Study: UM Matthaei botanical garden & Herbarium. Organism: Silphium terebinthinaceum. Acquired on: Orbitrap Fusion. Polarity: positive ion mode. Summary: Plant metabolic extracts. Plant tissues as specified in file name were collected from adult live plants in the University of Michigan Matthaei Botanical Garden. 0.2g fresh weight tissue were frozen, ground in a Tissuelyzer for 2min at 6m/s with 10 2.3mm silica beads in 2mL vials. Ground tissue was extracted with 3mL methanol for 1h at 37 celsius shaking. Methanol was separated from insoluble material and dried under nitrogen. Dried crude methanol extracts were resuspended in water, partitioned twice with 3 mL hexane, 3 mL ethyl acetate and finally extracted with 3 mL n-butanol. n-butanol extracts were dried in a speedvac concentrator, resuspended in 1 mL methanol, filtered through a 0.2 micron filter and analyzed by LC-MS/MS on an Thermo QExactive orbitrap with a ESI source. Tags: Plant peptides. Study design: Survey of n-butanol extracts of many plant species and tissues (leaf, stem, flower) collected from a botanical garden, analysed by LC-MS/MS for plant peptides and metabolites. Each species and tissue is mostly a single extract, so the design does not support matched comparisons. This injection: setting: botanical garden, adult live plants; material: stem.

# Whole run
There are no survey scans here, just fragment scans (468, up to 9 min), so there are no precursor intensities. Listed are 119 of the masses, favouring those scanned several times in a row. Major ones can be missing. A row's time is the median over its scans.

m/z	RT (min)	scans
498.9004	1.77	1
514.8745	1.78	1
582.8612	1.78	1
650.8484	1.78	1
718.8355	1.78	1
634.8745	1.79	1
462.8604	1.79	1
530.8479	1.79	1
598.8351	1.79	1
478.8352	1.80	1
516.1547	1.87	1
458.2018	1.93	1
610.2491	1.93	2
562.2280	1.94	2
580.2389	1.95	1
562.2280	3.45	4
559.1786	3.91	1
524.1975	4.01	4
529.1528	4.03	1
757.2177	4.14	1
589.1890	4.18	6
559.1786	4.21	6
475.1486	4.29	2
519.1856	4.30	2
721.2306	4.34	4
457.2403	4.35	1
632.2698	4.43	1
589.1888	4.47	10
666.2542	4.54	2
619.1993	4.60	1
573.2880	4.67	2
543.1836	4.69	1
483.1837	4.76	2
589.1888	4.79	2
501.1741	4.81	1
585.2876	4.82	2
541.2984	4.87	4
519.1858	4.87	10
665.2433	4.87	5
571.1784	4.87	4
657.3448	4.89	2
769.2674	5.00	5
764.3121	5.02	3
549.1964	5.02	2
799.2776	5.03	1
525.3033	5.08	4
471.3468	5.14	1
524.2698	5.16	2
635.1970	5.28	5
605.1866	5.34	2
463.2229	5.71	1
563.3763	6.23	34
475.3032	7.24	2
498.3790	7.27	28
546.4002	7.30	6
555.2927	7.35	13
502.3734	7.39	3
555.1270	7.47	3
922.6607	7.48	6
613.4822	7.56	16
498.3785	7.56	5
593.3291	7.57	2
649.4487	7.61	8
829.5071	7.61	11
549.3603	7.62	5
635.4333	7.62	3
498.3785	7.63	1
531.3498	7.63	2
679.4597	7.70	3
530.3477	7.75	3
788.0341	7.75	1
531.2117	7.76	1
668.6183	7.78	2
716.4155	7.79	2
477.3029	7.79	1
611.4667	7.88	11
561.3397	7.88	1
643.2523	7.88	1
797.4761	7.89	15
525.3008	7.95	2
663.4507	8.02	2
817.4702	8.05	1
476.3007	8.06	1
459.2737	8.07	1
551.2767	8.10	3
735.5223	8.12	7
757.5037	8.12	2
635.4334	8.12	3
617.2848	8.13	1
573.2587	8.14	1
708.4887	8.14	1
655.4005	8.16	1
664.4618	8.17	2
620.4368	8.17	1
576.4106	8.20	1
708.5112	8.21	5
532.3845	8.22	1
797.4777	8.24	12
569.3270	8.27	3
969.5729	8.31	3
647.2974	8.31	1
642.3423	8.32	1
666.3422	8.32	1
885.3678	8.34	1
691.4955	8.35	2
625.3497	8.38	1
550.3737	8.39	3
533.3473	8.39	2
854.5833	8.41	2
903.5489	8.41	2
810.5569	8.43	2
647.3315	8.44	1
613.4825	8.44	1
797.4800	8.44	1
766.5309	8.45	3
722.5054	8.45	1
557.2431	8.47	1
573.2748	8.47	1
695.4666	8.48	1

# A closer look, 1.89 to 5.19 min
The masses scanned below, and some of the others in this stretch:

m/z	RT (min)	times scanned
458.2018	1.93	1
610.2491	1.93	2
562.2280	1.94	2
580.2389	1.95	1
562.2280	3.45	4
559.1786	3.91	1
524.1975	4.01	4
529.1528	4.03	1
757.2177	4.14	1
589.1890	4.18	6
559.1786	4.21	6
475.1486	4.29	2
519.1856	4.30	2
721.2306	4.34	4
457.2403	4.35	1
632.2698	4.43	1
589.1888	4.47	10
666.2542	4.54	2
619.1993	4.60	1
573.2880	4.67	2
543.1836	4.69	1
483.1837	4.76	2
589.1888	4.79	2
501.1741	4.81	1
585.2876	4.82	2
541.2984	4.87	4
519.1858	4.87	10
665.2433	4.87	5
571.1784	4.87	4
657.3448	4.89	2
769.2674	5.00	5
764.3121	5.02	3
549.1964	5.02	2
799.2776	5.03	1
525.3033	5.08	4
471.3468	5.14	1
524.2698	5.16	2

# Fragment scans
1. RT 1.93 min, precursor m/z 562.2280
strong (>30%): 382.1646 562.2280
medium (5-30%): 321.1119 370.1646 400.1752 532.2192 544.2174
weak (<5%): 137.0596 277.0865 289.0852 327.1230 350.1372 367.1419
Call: Composition C28H36NO11+; not identified further. Estimated probability 0.93.
Fragment ions:
- m/z 562.2280 C28H36NO11+ precursor
- m/z 544.2174 C28H34NO10+ loss of H2O
- m/z 532.2192 C27H34NO10+ loss of CH2O
- m/z 400.1752 C22H26NO6+ loss of C6H10O5
- m/z 382.1646 C22H24NO5+ loss of C6H12O6
- m/z 370.1646 C21H24NO5+ loss of C7H12O6
- m/z 321.1119 C20H17O4+
- m/z 289.0852 C19H13O3+

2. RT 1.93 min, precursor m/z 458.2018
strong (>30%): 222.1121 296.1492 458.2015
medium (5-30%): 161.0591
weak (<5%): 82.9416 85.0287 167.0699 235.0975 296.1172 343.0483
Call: Ion formula probably C21H32NO10+. Estimated probability 0.61.
Fragment ions:
- m/z 458.2015 C21H32NO10+ precursor
- m/z 296.1492 C15H22NO5+ loss of C6H10O5
- m/z 222.1121 C12H16NO3+
- m/z 167.0699 C9H11O3+
- m/z 161.0591 C10H9O2+

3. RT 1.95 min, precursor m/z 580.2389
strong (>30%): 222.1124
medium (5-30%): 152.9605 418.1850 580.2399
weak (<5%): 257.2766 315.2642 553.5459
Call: Ion formula probably C28H38NO12+. This ion alone may not settle the call. Estimated probability 0.87.
Fragment ions:
- m/z 580.2399 C28H38NO12+ precursor
- m/z 418.1850 C22H28NO7+ loss of C6H10O5
- m/z 222.1124 C12H16NO3+

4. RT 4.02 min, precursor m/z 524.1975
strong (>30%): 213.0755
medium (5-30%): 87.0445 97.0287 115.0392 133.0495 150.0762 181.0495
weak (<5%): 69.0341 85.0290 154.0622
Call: [M+NH4]+ of C21H30O14; a weak lead is COC(=O)c1cc(OC)c(OC2OC(CO)C(O)C(O)C2OC2OCC(O)(CO)C2O)c(OC)c1 or something close to it. Estimated probability 0.51. Class: Tannins.
Fragment ions:
- m/z 213.0755 C10H13O5+
- m/z 181.0495 C9H9O4+
- m/z 150.0762 C5H12NO4+
- m/z 133.0495 C5H9O4+
- m/z 115.0392 C5H7O3+
- m/z 97.0287 C5H5O2+
- m/z 87.0445 C4H7O2+
- m/z 69.0341 C4H5O+

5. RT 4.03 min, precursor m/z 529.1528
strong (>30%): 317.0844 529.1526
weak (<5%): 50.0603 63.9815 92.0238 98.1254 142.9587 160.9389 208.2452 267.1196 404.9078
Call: Appears at about the same time as scan 4, and together they fit one molecule, C21H30O14, as [M+NH4]+ there and [M+Na]+ here. The ion is then C21H30NaO14+.
Fragment ions:
- m/z 529.1526 C21H30NaO14+ precursor
- m/z 317.0844 C11H18NaO9+
- m/z 267.1196 C12H20NaO5+

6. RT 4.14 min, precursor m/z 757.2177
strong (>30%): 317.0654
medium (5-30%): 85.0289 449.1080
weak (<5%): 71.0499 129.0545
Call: Composition C33H41O20+; not identified further. Estimated probability 1.00.
Fragment ions:
- m/z 449.1080 C21H21O11+
- m/z 317.0654 C16H13O7+
- m/z 85.0289 C4H5O2+
- m/z 71.0499 C4H7O+

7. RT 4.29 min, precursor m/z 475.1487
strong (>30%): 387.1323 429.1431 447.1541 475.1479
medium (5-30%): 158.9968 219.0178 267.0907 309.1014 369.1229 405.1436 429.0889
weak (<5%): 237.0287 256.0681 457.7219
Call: Mass differences fit CO to 447.1541, CH2O2 to 429.1431. Ranked ion formulas (unconfirmed): C18H27N4O9S+, score 0.22; C24H24N2NaO7+, score 0.12. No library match.

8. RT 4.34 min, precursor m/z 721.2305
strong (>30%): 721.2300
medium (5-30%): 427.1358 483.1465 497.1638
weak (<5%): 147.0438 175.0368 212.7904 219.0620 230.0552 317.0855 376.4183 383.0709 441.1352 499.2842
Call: Likely formula C32H42O17 ([M+Na]+, ion C32H42NaO17+). Estimated probability 0.96.
Fragment ions:
- m/z 721.2300 C32H42NaO17+ precursor
- m/z 483.1465 C20H28NaO12+
- m/z 441.1352 C18H26NaO11+
- m/z 427.1358 C21H24NaO8+
- m/z 219.0620 C10H12NaO4+
- m/z 175.0368 C8H8NaO3+
- m/z 147.0438 C9H7O2+

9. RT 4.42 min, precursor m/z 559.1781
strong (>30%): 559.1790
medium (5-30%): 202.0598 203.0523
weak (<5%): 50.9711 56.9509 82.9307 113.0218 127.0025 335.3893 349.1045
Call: Likely formula C26H32O12 ([M+Na]+, ion C26H32NaO12+). Estimated probability 0.92.
Fragment ions:
- m/z 559.1790 C26H32NaO12+ precursor
- m/z 349.1045 C19H18NaO5+
- m/z 203.0523 C6H12NaO6+
- m/z 202.0598 C10H11NaO3+•
- m/z 127.0025 C5H3O4+
- m/z 113.0218 C3H6NaO3+

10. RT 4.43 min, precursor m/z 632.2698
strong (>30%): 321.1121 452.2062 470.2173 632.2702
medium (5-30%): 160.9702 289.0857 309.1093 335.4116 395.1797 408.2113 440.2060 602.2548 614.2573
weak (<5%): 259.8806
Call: Likely formula C32H41NO12 ([M+H]+, ion C32H42NO12+). Estimated probability 0.86.
Fragment ions:
- m/z 632.2702 C32H42NO12+ precursor
- m/z 614.2573 C32H40NO11+ loss of H2O
- m/z 470.2173 C26H32NO7+ loss of C6H10O5
- m/z 452.2062 C26H30NO6+ loss of C6H12O6
- m/z 440.2060 C25H30NO6+ loss of C7H12O6
- m/z 321.1121 C20H17O4+
- m/z 289.0857 C19H13O3+

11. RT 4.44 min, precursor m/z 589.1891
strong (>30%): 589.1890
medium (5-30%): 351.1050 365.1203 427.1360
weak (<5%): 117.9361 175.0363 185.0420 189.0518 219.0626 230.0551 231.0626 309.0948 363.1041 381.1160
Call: Likely formula C27H34O13 ([M+Na]+, ion C27H34NaO13+). Estimated probability 0.99. Class: Lignan glycosides.
Fragment ions:
- m/z 589.1890 C27H34NaO13+ precursor
- m/z 427.1360 C21H24NaO8+ loss of C6H10O5
- m/z 381.1160 C16H22NaO9+
- m/z 365.1203 C16H22NaO8+
- m/z 363.1041 C16H20NaO8+
- m/z 351.1050 C15H20NaO8+
- m/z 309.0948 C13H18NaO7+
- m/z 231.0626 C11H12NaO4+
- m/z 230.0551 C11H11NaO4+•
- m/z 219.0626 C10H12NaO4+
- m/z 189.0518 C9H10NaO3+
- m/z 185.0420 C6H10NaO5+
- m/z 175.0363 C8H8NaO3+

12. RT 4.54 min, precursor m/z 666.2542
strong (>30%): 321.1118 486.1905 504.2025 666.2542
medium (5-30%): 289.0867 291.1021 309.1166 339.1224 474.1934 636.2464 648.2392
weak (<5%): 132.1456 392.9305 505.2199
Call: Ion formula probably C35H40NO12+. Estimated probability 0.76.
Fragment ions:
- m/z 666.2542 C35H40NO12+ precursor
- m/z 636.2464 C34H38NO11+ loss of CH2O
- m/z 505.2199 C30H33O7+ loss of C5H7NO5
- m/z 504.2025 C29H30NO7+ loss of C6H10O5
- m/z 486.1905 C29H28NO6+ loss of C6H12O6
- m/z 474.1934 C28H28NO6+ loss of C7H12O6
- m/z 339.1224 C20H19O5+
- m/z 321.1118 C20H17O4+
- m/z 291.1021 C19H15O3+
- m/z 289.0867 C19H13O3+

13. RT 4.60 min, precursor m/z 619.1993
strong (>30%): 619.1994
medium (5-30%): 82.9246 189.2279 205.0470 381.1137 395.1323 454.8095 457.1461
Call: Composition C30H35O14+; not identified further. This scan alone may not settle the call.

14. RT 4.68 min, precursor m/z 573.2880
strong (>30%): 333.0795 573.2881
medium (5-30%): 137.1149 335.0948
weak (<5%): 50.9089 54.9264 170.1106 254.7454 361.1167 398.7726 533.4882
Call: Ion formula probably C26H46NaO12+. Estimated probability 0.76.
Fragment ions:
- m/z 573.2881 C26H46NaO12+ precursor
- m/z 335.0948 C11H20NaO10+
- m/z 333.0795 C11H18NaO10+

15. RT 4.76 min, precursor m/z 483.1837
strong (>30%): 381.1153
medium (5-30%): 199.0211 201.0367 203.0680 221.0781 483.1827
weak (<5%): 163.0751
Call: Likely formula C21H32O11 ([M+Na]+, ion C21H32NaO11+). Estimated probability 1.00. Class: Prenol lipids.
Fragment ions:
- m/z 483.1827 C21H32NaO11+ precursor
- m/z 381.1153 C16H22NaO9+ loss of C5H10O2
- m/z 221.0781 C10H14NaO4+
- m/z 203.0680 C10H12NaO3+
- m/z 201.0367 C6H10NaO6+
- m/z 199.0211 C6H8NaO6+
Candidates for C21H32O11 [M+Na]+, with the chance of each:
- CC(C)CC(=O)OC1OC=C(COC2OC(CO)C(O)C(=O)C2O)C2CC(O)C(C)(O)C12 (in silico), p=8%
- CC(C)CC(=O)OC1OC=C(COC2OC(CO)C(O)C(=O)C2O)C2CC(O)C(CO)C12 (in silico), p=4%
- CC(C)CC(=O)OC1OC=C(COC2OC(CO)C(O)C(=O)C2O)C2CCC(O)(CO)C12 (in silico), p=4%
- not listed, p=84%

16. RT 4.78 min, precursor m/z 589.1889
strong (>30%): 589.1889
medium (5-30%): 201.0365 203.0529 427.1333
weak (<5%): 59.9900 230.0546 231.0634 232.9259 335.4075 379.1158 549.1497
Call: Likely formula C27H34O13 ([M+Na]+, ion C27H34NaO13+). Estimated probability 0.86.
Fragment ions:
- m/z 589.1889 C27H34NaO13+ precursor
- m/z 379.1158 C20H20NaO6+
- m/z 231.0634 C11H12NaO4+
- m/z 230.0546 C11H11NaO4+•
- m/z 203.0529 C6H12NaO6+
- m/z 201.0365 C6H10NaO6+
Candidates for C27H34O13 [M+Na]+, with the chance of each:
- Fraxiresinol 1-O-glucoside, COc1cc(C2OCC3(OC4OC(CO)C(O)C(O)C4O)C(c4cc(OC)c(O)c(OC)c4)OCC23)ccc1O, p=42%
- not listed, p=58%

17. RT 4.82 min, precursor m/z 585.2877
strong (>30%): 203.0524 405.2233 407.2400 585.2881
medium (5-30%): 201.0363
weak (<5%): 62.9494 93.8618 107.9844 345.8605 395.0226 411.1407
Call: Likely formula C27H46O12 ([M+Na]+, ion C27H46NaO12+). Estimated probability 0.97. Class: Prenol lipids.
Fragment ions:
- m/z 585.2881 C27H46NaO12+ precursor
- m/z 407.2400 C21H36NaO6+ loss of C6H10O6
- m/z 405.2233 C21H34NaO6+ loss of C6H12O6
- m/z 203.0524 C6H12NaO6+
- m/z 201.0363 C6H10NaO6+

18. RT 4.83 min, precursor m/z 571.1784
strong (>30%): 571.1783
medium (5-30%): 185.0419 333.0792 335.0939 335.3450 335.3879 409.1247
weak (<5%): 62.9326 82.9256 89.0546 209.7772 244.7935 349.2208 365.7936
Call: Ion formula probably C27H32NaO12+.

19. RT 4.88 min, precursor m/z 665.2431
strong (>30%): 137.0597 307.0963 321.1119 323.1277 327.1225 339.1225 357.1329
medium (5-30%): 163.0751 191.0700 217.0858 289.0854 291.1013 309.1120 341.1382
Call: Composition C32H41O15+; not identified further. Estimated probability 0.96.
Fragment ions:
- m/z 357.1329 C20H21O6+
- m/z 341.1382 C20H21O5+
- m/z 339.1225 C20H19O5+
- m/z 327.1225 C19H19O5+
- m/z 323.1277 C20H19O4+
- m/z 321.1119 C20H17O4+
- m/z 309.1120 C19H17O4+
- m/z 307.0963 C19H15O4+
- m/z 291.1013 C19H15O3+
- m/z 289.0854 C19H13O3+
- m/z 217.0858 C13H13O3+
- m/z 191.0700 C11H11O3+
- m/z 163.0751 C10H11O2+
- m/z 137.0597 C8H9O2+

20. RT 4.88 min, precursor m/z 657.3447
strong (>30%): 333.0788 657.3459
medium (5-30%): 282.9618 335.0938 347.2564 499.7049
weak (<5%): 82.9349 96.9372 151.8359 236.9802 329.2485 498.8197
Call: Ion formula probably C31H54NaO13+. Estimated probability 0.66.
Fragment ions:
- m/z 657.3459 C31H54NaO13+ precursor
- m/z 347.2564 C20H36NaO3+
- m/z 335.0938 C11H20NaO10+
- m/z 333.0788 C11H18NaO10+
- m/z 329.2485 C22H33O2+

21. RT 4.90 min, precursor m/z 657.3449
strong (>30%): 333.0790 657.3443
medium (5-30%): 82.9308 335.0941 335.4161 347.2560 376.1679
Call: Ion formula probably C31H54NaO13+. Estimated probability 0.66. Class: Prenol lipids.
Fragment ions:
- m/z 657.3443 C31H54NaO13+ precursor
- m/z 347.2560 C20H36NaO3+
- m/z 335.0941 C11H20NaO10+
- m/z 333.0790 C11H18NaO10+

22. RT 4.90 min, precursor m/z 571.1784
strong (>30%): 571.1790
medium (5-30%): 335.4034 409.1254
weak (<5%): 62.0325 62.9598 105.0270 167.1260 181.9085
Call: Ion formula probably C27H32NaO12+. Estimated probability 0.83.
Fragment ions:
- m/z 571.1790 C27H32NaO12+ precursor
- m/z 409.1254 C21H22NaO7+ loss of C6H10O5
Candidates for C27H32O12 [M+Na]+, with the chance of each:
- Maohuoside A, COc1ccc(-c2oc3c(CCC(C)(C)O)c(OC4OC(CO)C(O)C(O)C4O)cc(O)c3c(=O)c2O)cc1, p=27%
- not listed, p=73%

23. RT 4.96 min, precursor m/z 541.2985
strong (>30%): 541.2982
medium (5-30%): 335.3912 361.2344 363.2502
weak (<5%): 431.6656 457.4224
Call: Ion formula probably C26H46NaO10+. Estimated probability 0.71.
Fragment ions:
- m/z 541.2982 C26H46NaO10+ precursor
- m/z 363.2502 C20H36NaO4+ loss of C6H10O6
- m/z 361.2344 C20H34NaO4+ loss of C6H12O6

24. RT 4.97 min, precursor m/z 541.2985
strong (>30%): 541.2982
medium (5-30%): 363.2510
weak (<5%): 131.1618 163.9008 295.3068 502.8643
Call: Ion formula probably C26H46NaO10+. This scan alone may not settle the call. Estimated probability 0.70.
Fragment ions:
- m/z 541.2982 C26H46NaO10+ precursor
- m/z 363.2510 C20H36NaO4+ loss of C6H10O6

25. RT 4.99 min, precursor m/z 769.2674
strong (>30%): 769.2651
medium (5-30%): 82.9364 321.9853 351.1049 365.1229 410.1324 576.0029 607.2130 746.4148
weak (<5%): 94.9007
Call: [M+Na]+ of C37H46O16; a weak lead is COc1cc(C2OC(c3cc(OC)c(OC(CO)C(O)c4ccc(OC5OC(CO)C(O)C(O)C5O)c(OC)c4)c(OC)c3)C3COCC23)ccc1O or something close to it. Estimated probability 0.51.
Fragment ions:
- m/z 769.2651 C37H46NaO16+ precursor
- m/z 607.2130 C31H36NaO11+ loss of C6H10O5
- m/z 351.1049 C15H20NaO8+

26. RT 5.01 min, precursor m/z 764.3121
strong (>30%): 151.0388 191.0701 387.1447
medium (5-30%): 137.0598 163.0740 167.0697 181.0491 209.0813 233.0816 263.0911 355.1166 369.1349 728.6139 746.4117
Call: Elutes with scan 25, and the two masses fit one molecule, C37H46O16, as [M+Na]+ there and [M+NH4]+ here. [M+NH4]+ of C37H46O16; a weak lead is COc1cc(C2OC(c3cc(OC)c(OC(CO)C(O)c4ccc(OC5OC(CO)C(O)C(O)C5O)c(OC)c4)c(OC)c3)C3COCC23)ccc1O or something close to it. Estimated probability 0.52. Class: Lignan glycosides.
Fragment ions:
- m/z 387.1447 C21H23O7+
- m/z 369.1349 C21H21O6+
- m/z 355.1166 C20H19O6+
- m/z 263.0911 C14H15O5+
- m/z 233.0816 C13H13O4+
- m/z 209.0813 C11H13O4+
- m/z 191.0701 C11H11O3+
- m/z 181.0491 C9H9O4+
- m/z 167.0697 C9H11O3+
- m/z 151.0388 C8H7O3+
- m/z 137.0598 C8H9O2+

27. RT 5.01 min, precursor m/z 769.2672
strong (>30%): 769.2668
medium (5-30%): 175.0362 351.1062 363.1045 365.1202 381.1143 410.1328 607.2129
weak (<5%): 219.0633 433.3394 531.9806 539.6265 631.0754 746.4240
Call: Likely formula C37H46O16 ([M+Na]+, ion C37H46NaO16+). Estimated probability 0.95.
Fragment ions:
- m/z 769.2668 C37H46NaO16+ precursor
- m/z 607.2129 C31H36NaO11+ loss of C6H10O5
- m/z 410.1328 C21H23NaO7+•
- m/z 365.1202 C16H22NaO8+
- m/z 363.1045 C16H20NaO8+
- m/z 219.0633 C10H12NaO4+
- m/z 175.0362 C8H8NaO3+
Candidates for C37H46O16 [M+Na]+, with the chance of each:
- COc1cc(C2OCC3C(c4cc(OC)c(OC(CO)C(O)c5ccc(OC6OC(CO)C(O)C(O)C6O)c(OC)c5)c(OC)c4)OCC23)ccc1O (in silico), p=14%
- COc1cc(C2OC(c3cc(OC)c(OC(CO)C(O)c4ccc(OC5OC(CO)C(O)C(O)C5O)c(OC)c4)c(OC)c3)C3COCC23)ccc1O, p=4%
- not listed, p=82%

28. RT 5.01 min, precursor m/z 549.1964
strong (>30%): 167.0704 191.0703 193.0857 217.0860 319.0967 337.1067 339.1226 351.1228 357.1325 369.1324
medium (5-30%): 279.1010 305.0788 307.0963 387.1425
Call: [M+H]+ of C27H32O12; a weak lead is COc1cc(C2Oc3c(OC)cc(C=CC=O)cc3C2COC2OC(CO)C(O)C(O)C2O)cc(OC)c1O or something close to it. Estimated probability 0.51. Class: 2-arylbenzofuran flavonoids.
Fragment ions:
- m/z 387.1425 C21H23O7+ loss of C6H10O5
- m/z 369.1324 C21H21O6+ loss of C6H12O6
- m/z 357.1325 C20H21O6+ loss of C7H12O6
- m/z 351.1228 C21H19O5+ loss of C6H14O7
- m/z 339.1226 C20H19O5+
- m/z 337.1067 C20H17O5+
- m/z 307.0963 C19H15O4+
- m/z 279.1010 C18H15O3+
- m/z 217.0860 C13H13O3+
- m/z 193.0857 C11H13O3+
- m/z 191.0703 C11H11O3+
- m/z 167.0704 C9H11O3+
Candidates for C27H32O12 [M+H]+, with the chance of each:
- COc1cc(C2Oc3c(OC)cc(C=CC=O)cc3C2COC2OC(CO)C(O)C(O)C2O)cc(OC)c1O, p=29%
- not listed, p=71%

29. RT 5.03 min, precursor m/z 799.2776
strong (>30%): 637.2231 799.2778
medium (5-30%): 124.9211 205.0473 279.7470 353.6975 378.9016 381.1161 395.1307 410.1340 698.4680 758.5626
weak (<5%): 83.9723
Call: Likely formula C38H48O17 ([M+Na]+, ion C38H48NaO17+). Estimated probability 0.95.
Fragment ions:
- m/z 799.2778 C38H48NaO17+ precursor
- m/z 637.2231 C32H38NaO12+ loss of C6H10O5
- m/z 410.1340 C21H23NaO7+•
- m/z 395.1307 C17H24NaO9+
- m/z 381.1161 C16H22NaO9+
- m/z 205.0473 C9H10NaO4+
Candidates for C38H48O17 [M+Na]+, with the chance of each:
- COc1cc(C2Oc3c(OC)cc(C=CCO)cc3C2CO)cc(OC)c1OC(CO)C(O)c1cc(OC)c(OC2OC(CO)C(O)C(O)C2O)c(OC)c1 (in silico), p=6%
- COc1cc(C2OCC3C(c4cc(OC)c(OC(CO)C(O)c5cc(OC)c(OC6OC(CO)C(O)C(O)C6O)c(OC)c5)c(OC)c4)OCC23)ccc1O (in silico), p=5%
- not listed, p=89%

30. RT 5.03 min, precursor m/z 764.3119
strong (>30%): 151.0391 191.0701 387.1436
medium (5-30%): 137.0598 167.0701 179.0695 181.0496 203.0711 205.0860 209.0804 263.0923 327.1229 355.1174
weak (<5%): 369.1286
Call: Comes out with scan 25, and the two masses fit one molecule, C37H46O16, as [M+Na]+ there and [M+NH4]+ here. [M+NH4]+ of C37H46O16; a weak lead is COc1cc(C2OC(c3cc(OC)c(OC(CO)C(O)c4ccc(OC5OC(CO)C(O)C(O)C5O)c(OC)c4)c(OC)c3)C3COCC23)ccc1O or something close to it. Estimated probability 0.52. Class: Lignan glycosides.
Fragment ions:
- m/z 387.1436 C21H23O7+
- m/z 369.1286 C28H17O+
- m/z 355.1174 C20H19O6+
- m/z 327.1229 C19H19O5+
- m/z 263.0923 C14H15O5+
- m/z 209.0804 C11H13O4+
- m/z 205.0860 C12H13O3+
- m/z 203.0711 C12H11O3+
- m/z 191.0701 C11H11O3+
- m/z 181.0496 C9H9O4+
- m/z 179.0695 C10H11O3+
- m/z 167.0701 C9H11O3+
- m/z 151.0391 C8H7O3+
- m/z 137.0598 C8H9O2+

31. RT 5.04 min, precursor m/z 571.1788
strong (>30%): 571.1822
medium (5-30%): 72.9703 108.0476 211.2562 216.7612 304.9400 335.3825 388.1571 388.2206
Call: Ion formula probably C27H32NaO12+. This scan alone may not settle the call.

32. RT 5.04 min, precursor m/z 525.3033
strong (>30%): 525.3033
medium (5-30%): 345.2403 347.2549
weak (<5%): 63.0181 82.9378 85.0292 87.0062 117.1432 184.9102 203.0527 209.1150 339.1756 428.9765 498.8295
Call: Likely formula C26H46O9 ([M+Na]+, ion C26H46NaO9+). Estimated probability 0.95.
Fragment ions:
- m/z 525.3033 C26H46NaO9+ precursor
- m/z 347.2549 C20H36NaO3+ loss of C6H10O6
- m/z 345.2403 C20H34NaO3+ loss of C6H12O6
- m/z 209.1150 C10H18NaO3+
- m/z 203.0527 C6H12NaO6+
- m/z 87.0062 CH4NaO3+
- m/z 85.0292 C4H5O2+

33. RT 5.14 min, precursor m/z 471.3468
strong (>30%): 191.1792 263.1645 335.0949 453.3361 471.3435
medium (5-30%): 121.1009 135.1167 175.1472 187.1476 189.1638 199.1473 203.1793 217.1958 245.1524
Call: Likely formula C30H46O4 ([M+H]+, ion C30H47O4+). Estimated probability 0.77.
Fragment ions:
- m/z 471.3435 C30H47O4+ precursor
- m/z 453.3361 C30H45O3+ loss of H2O
- m/z 263.1645 C16H23O3+
- m/z 217.1958 C16H25+
- m/z 203.1793 C15H23+
- m/z 199.1473 C15H19+
- m/z 191.1792 C14H23+
- m/z 189.1638 C14H21+
- m/z 187.1476 C14H19+
- m/z 135.1167 C10H15+
- m/z 121.1009 C9H13+

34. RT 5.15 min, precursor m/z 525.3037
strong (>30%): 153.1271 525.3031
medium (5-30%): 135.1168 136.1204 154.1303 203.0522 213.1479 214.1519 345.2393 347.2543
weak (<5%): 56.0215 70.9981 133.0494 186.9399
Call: Likely formula C26H46O9 ([M+Na]+, ion C26H46NaO9+). This scan alone may not settle the call. Estimated probability 0.91.
Fragment ions:
- m/z 525.3031 C26H46NaO9+ precursor
- m/z 347.2543 C20H36NaO3+ loss of C6H10O6
- m/z 345.2393 C20H34NaO3+ loss of C6H12O6
- m/z 213.1479 C12H21O3+
- m/z 203.0522 C6H12NaO6+
- m/z 153.1271 C10H17O+
- m/z 135.1168 C10H15+
- m/z 133.0494 C5H9O4+

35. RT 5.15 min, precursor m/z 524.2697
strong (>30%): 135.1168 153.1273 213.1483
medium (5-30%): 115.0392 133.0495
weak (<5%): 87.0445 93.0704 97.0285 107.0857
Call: Likely formula C23H38O12 ([M+NH4]+, ion C23H42NO12+). Estimated probability 0.98.
Fragment ions:
- m/z 213.1483 C12H21O3+
- m/z 153.1273 C10H17O+
- m/z 135.1168 C10H15+
- m/z 133.0495 C5H9O4+
- m/z 115.0392 C5H7O3+
- m/z 107.0857 C8H11+
- m/z 93.0704 C7H9+

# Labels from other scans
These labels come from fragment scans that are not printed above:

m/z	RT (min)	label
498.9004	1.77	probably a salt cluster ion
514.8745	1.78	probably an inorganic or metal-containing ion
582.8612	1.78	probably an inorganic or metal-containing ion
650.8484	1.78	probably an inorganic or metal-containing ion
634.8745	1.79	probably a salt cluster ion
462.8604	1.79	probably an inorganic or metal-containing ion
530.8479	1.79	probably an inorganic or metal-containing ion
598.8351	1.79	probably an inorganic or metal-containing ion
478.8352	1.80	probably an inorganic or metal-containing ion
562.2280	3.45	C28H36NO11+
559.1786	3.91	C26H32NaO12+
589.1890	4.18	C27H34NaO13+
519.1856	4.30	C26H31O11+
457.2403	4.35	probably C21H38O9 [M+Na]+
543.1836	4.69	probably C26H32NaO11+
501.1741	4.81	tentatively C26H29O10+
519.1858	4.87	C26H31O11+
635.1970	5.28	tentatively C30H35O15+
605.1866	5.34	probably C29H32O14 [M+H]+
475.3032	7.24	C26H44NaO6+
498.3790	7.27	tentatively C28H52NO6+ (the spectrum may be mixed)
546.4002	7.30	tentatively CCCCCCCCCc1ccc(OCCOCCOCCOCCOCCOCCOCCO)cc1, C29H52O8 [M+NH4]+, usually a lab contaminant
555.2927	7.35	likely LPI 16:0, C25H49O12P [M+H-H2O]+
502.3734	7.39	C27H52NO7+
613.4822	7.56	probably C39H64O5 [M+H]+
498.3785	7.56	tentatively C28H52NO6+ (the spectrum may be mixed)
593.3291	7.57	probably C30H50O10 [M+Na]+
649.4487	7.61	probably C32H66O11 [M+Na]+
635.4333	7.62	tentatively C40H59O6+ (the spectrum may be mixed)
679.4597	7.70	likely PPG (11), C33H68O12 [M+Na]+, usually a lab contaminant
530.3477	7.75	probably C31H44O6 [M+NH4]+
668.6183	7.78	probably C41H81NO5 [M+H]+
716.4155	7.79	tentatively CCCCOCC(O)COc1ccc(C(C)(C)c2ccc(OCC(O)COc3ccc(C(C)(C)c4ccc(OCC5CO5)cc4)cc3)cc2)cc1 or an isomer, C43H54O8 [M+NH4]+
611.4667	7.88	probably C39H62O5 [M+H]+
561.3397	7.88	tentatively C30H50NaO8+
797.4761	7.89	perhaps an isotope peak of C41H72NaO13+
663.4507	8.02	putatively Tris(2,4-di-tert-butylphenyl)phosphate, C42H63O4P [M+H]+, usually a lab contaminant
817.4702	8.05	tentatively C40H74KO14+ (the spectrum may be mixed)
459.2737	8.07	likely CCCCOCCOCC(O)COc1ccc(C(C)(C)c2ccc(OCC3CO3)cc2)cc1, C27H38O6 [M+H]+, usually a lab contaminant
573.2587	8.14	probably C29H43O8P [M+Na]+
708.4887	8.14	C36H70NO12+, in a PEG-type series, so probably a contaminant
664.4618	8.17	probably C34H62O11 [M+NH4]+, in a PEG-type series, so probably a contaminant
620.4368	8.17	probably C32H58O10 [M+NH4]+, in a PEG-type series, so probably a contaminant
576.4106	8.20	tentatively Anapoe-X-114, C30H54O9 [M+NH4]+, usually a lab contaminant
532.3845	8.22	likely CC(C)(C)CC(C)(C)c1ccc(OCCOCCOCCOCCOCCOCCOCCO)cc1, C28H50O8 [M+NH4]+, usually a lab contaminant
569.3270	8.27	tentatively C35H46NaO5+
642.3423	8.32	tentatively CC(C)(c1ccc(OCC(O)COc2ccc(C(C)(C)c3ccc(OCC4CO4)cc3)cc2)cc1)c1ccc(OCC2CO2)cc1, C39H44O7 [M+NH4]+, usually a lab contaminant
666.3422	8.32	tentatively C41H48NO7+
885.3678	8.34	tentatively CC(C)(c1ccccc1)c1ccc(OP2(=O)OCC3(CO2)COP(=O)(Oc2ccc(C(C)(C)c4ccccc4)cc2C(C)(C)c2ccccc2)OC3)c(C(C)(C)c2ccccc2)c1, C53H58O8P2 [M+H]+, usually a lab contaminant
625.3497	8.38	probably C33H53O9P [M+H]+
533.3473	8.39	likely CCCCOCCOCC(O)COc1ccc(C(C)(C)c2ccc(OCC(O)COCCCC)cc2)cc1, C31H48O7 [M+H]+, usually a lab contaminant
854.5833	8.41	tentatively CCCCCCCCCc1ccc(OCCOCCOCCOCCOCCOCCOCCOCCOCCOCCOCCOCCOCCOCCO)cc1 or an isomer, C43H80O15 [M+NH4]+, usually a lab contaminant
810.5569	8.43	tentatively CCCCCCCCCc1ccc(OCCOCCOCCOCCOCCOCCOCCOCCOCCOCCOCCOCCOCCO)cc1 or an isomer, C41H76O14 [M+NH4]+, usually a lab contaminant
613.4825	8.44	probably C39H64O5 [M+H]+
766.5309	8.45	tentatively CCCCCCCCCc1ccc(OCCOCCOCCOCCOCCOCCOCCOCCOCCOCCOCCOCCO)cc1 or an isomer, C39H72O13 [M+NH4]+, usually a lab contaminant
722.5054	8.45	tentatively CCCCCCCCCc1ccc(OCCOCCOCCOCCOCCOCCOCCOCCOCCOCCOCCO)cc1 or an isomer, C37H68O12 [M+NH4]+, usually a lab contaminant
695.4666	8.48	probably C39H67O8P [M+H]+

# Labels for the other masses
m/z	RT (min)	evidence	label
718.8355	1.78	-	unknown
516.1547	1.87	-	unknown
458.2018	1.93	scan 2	tentatively C21H32NO10+
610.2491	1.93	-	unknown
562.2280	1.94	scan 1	C28H36NO11+
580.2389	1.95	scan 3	tentatively C28H38NO12+
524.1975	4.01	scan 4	tentatively COC(=O)c1cc(OC)c(OC2OC(CO)C(O)C(O)C2OC2OCC(O)(CO)C2O)c(OC)c1 or an isomer, C21H30O14 [M+NH4]+
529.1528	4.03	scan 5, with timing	probably [M+Na]+ of the molecule that gives 524.1975 (C21H30O14)
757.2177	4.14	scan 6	C33H41O20+
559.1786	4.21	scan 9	probably C26H32O12 [M+Na]+
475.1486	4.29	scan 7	unknown
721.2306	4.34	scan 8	probably C32H42O17 [M+Na]+
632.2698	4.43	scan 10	probably C32H41NO12 [M+H]+
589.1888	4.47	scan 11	probably C27H34O13 [M+Na]+
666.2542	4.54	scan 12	tentatively C35H40NO12+
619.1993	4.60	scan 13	probably C30H35O14+
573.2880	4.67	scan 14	tentatively C26H46NaO12+
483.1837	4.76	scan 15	probably C21H32O11 [M+Na]+
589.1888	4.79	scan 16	probably C27H34O13 [M+Na]+
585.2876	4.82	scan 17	probably C27H46O12 [M+Na]+
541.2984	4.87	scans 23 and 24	tentatively C26H46NaO10+
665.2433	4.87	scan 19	C32H41O15+
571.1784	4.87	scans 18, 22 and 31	tentatively C27H32NaO12+
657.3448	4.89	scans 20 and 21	tentatively C31H54NaO13+
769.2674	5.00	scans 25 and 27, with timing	probably [M+Na]+ of the molecule that gives 764.3121 (C37H46O16)
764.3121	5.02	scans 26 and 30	tentatively COc1cc(C2OC(c3cc(OC)c(OC(CO)C(O)c4ccc(OC5OC(CO)C(O)C(O)C5O)c(OC)c4)c(OC)c3)C3COCC23)ccc1O or an isomer, C37H46O16 [M+NH4]+
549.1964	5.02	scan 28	tentatively COc1cc(C2Oc3c(OC)cc(C=CC=O)cc3C2COC2OC(CO)C(O)C(O)C2O)cc(OC)c1O or an isomer, C27H32O12 [M+H]+
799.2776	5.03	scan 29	probably C38H48O17 [M+Na]+
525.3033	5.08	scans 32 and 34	probably C26H46O9 [M+Na]+
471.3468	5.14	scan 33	probably C30H46O4 [M+H]+
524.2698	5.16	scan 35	probably C23H38O12 [M+NH4]+
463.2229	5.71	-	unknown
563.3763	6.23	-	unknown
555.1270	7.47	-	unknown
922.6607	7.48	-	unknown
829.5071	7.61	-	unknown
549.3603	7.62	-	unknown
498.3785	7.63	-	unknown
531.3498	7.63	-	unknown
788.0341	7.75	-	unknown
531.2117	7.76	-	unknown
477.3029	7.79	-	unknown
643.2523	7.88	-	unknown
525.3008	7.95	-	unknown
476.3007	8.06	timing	probably [M+NH4]+ of the molecule that gives 459.2737 (C27H38O6), usually a lab contaminant
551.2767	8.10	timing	probably [M+H]+ of the molecule that gives 573.2587 (C29H43O8P)
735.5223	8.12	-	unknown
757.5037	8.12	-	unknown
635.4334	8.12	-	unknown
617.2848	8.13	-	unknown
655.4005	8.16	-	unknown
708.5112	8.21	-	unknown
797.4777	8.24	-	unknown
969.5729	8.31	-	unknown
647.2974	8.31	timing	probably [M+Na]+ of the molecule that gives 642.3423 (C39H44O7), usually a lab contaminant
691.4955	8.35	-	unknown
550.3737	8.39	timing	probably [M+NH4]+ of the molecule that gives 533.3473 (C31H48O7), usually a lab contaminant
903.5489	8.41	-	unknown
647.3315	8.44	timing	probably [M+Na]+ of the molecule that gives 625.3497 (C33H53O9P)
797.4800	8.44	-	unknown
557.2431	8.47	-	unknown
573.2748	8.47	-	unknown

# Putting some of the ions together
- At 4.01 min, 2 masses probably come from one molecule, tentatively COC(=O)c1cc(OC)c(OC2OC(CO)C(O)C(O)C2OC2OCC(O)(CO)C2O)c(OC)c1 or an isomer (C21H30O14): 524.1975 [M+NH4]+ and 529.1528 [M+Na]+.
- At 5.02 min, 2 masses probably come from one molecule, tentatively COc1cc(C2OC(c3cc(OC)c(OC(CO)C(O)c4ccc(OC5OC(CO)C(O)C(O)C5O)c(OC)c4)c(OC)c3)C3COCC23)ccc1O or an isomer (C37H46O16): 764.3121 [M+NH4]+ and 769.2674 [M+Na]+.
- At 8.07 min, 2 masses probably come from one molecule, likely CCCCOCCOCC(O)COc1ccc(C(C)(C)c2ccc(OCC3CO3)cc2)cc1 (C27H38O6), usually a lab contaminant: 459.2737 [M+H]+ and 476.3007 [M+NH4]+.
- At 8.14 min, 2 masses probably come from one molecule, C29H43O8P: 573.2587 [M+Na]+ and 551.2767 [M+H]+.
- At 8.32 min, 2 masses probably come from one molecule, tentatively CC(C)(c1ccc(OCC(O)COc2ccc(C(C)(C)c3ccc(OCC4CO4)cc3)cc2)cc1)c1ccc(OCC2CO2)cc1 (C39H44O7), usually a lab contaminant: 642.3423 [M+NH4]+ and 647.2974 [M+Na]+.
- At 8.38 min, 2 masses probably come from one molecule, C33H53O9P: 625.3497 [M+H]+ and 647.3315 [M+Na]+.
- At 8.39 min, 2 masses probably come from one molecule, likely CCCCOCCOCC(O)COc1ccc(C(C)(C)c2ccc(OCC(O)COCCCC)cc2)cc1 (C31H48O7), usually a lab contaminant: 533.3473 [M+H]+ and 550.3737 [M+NH4]+.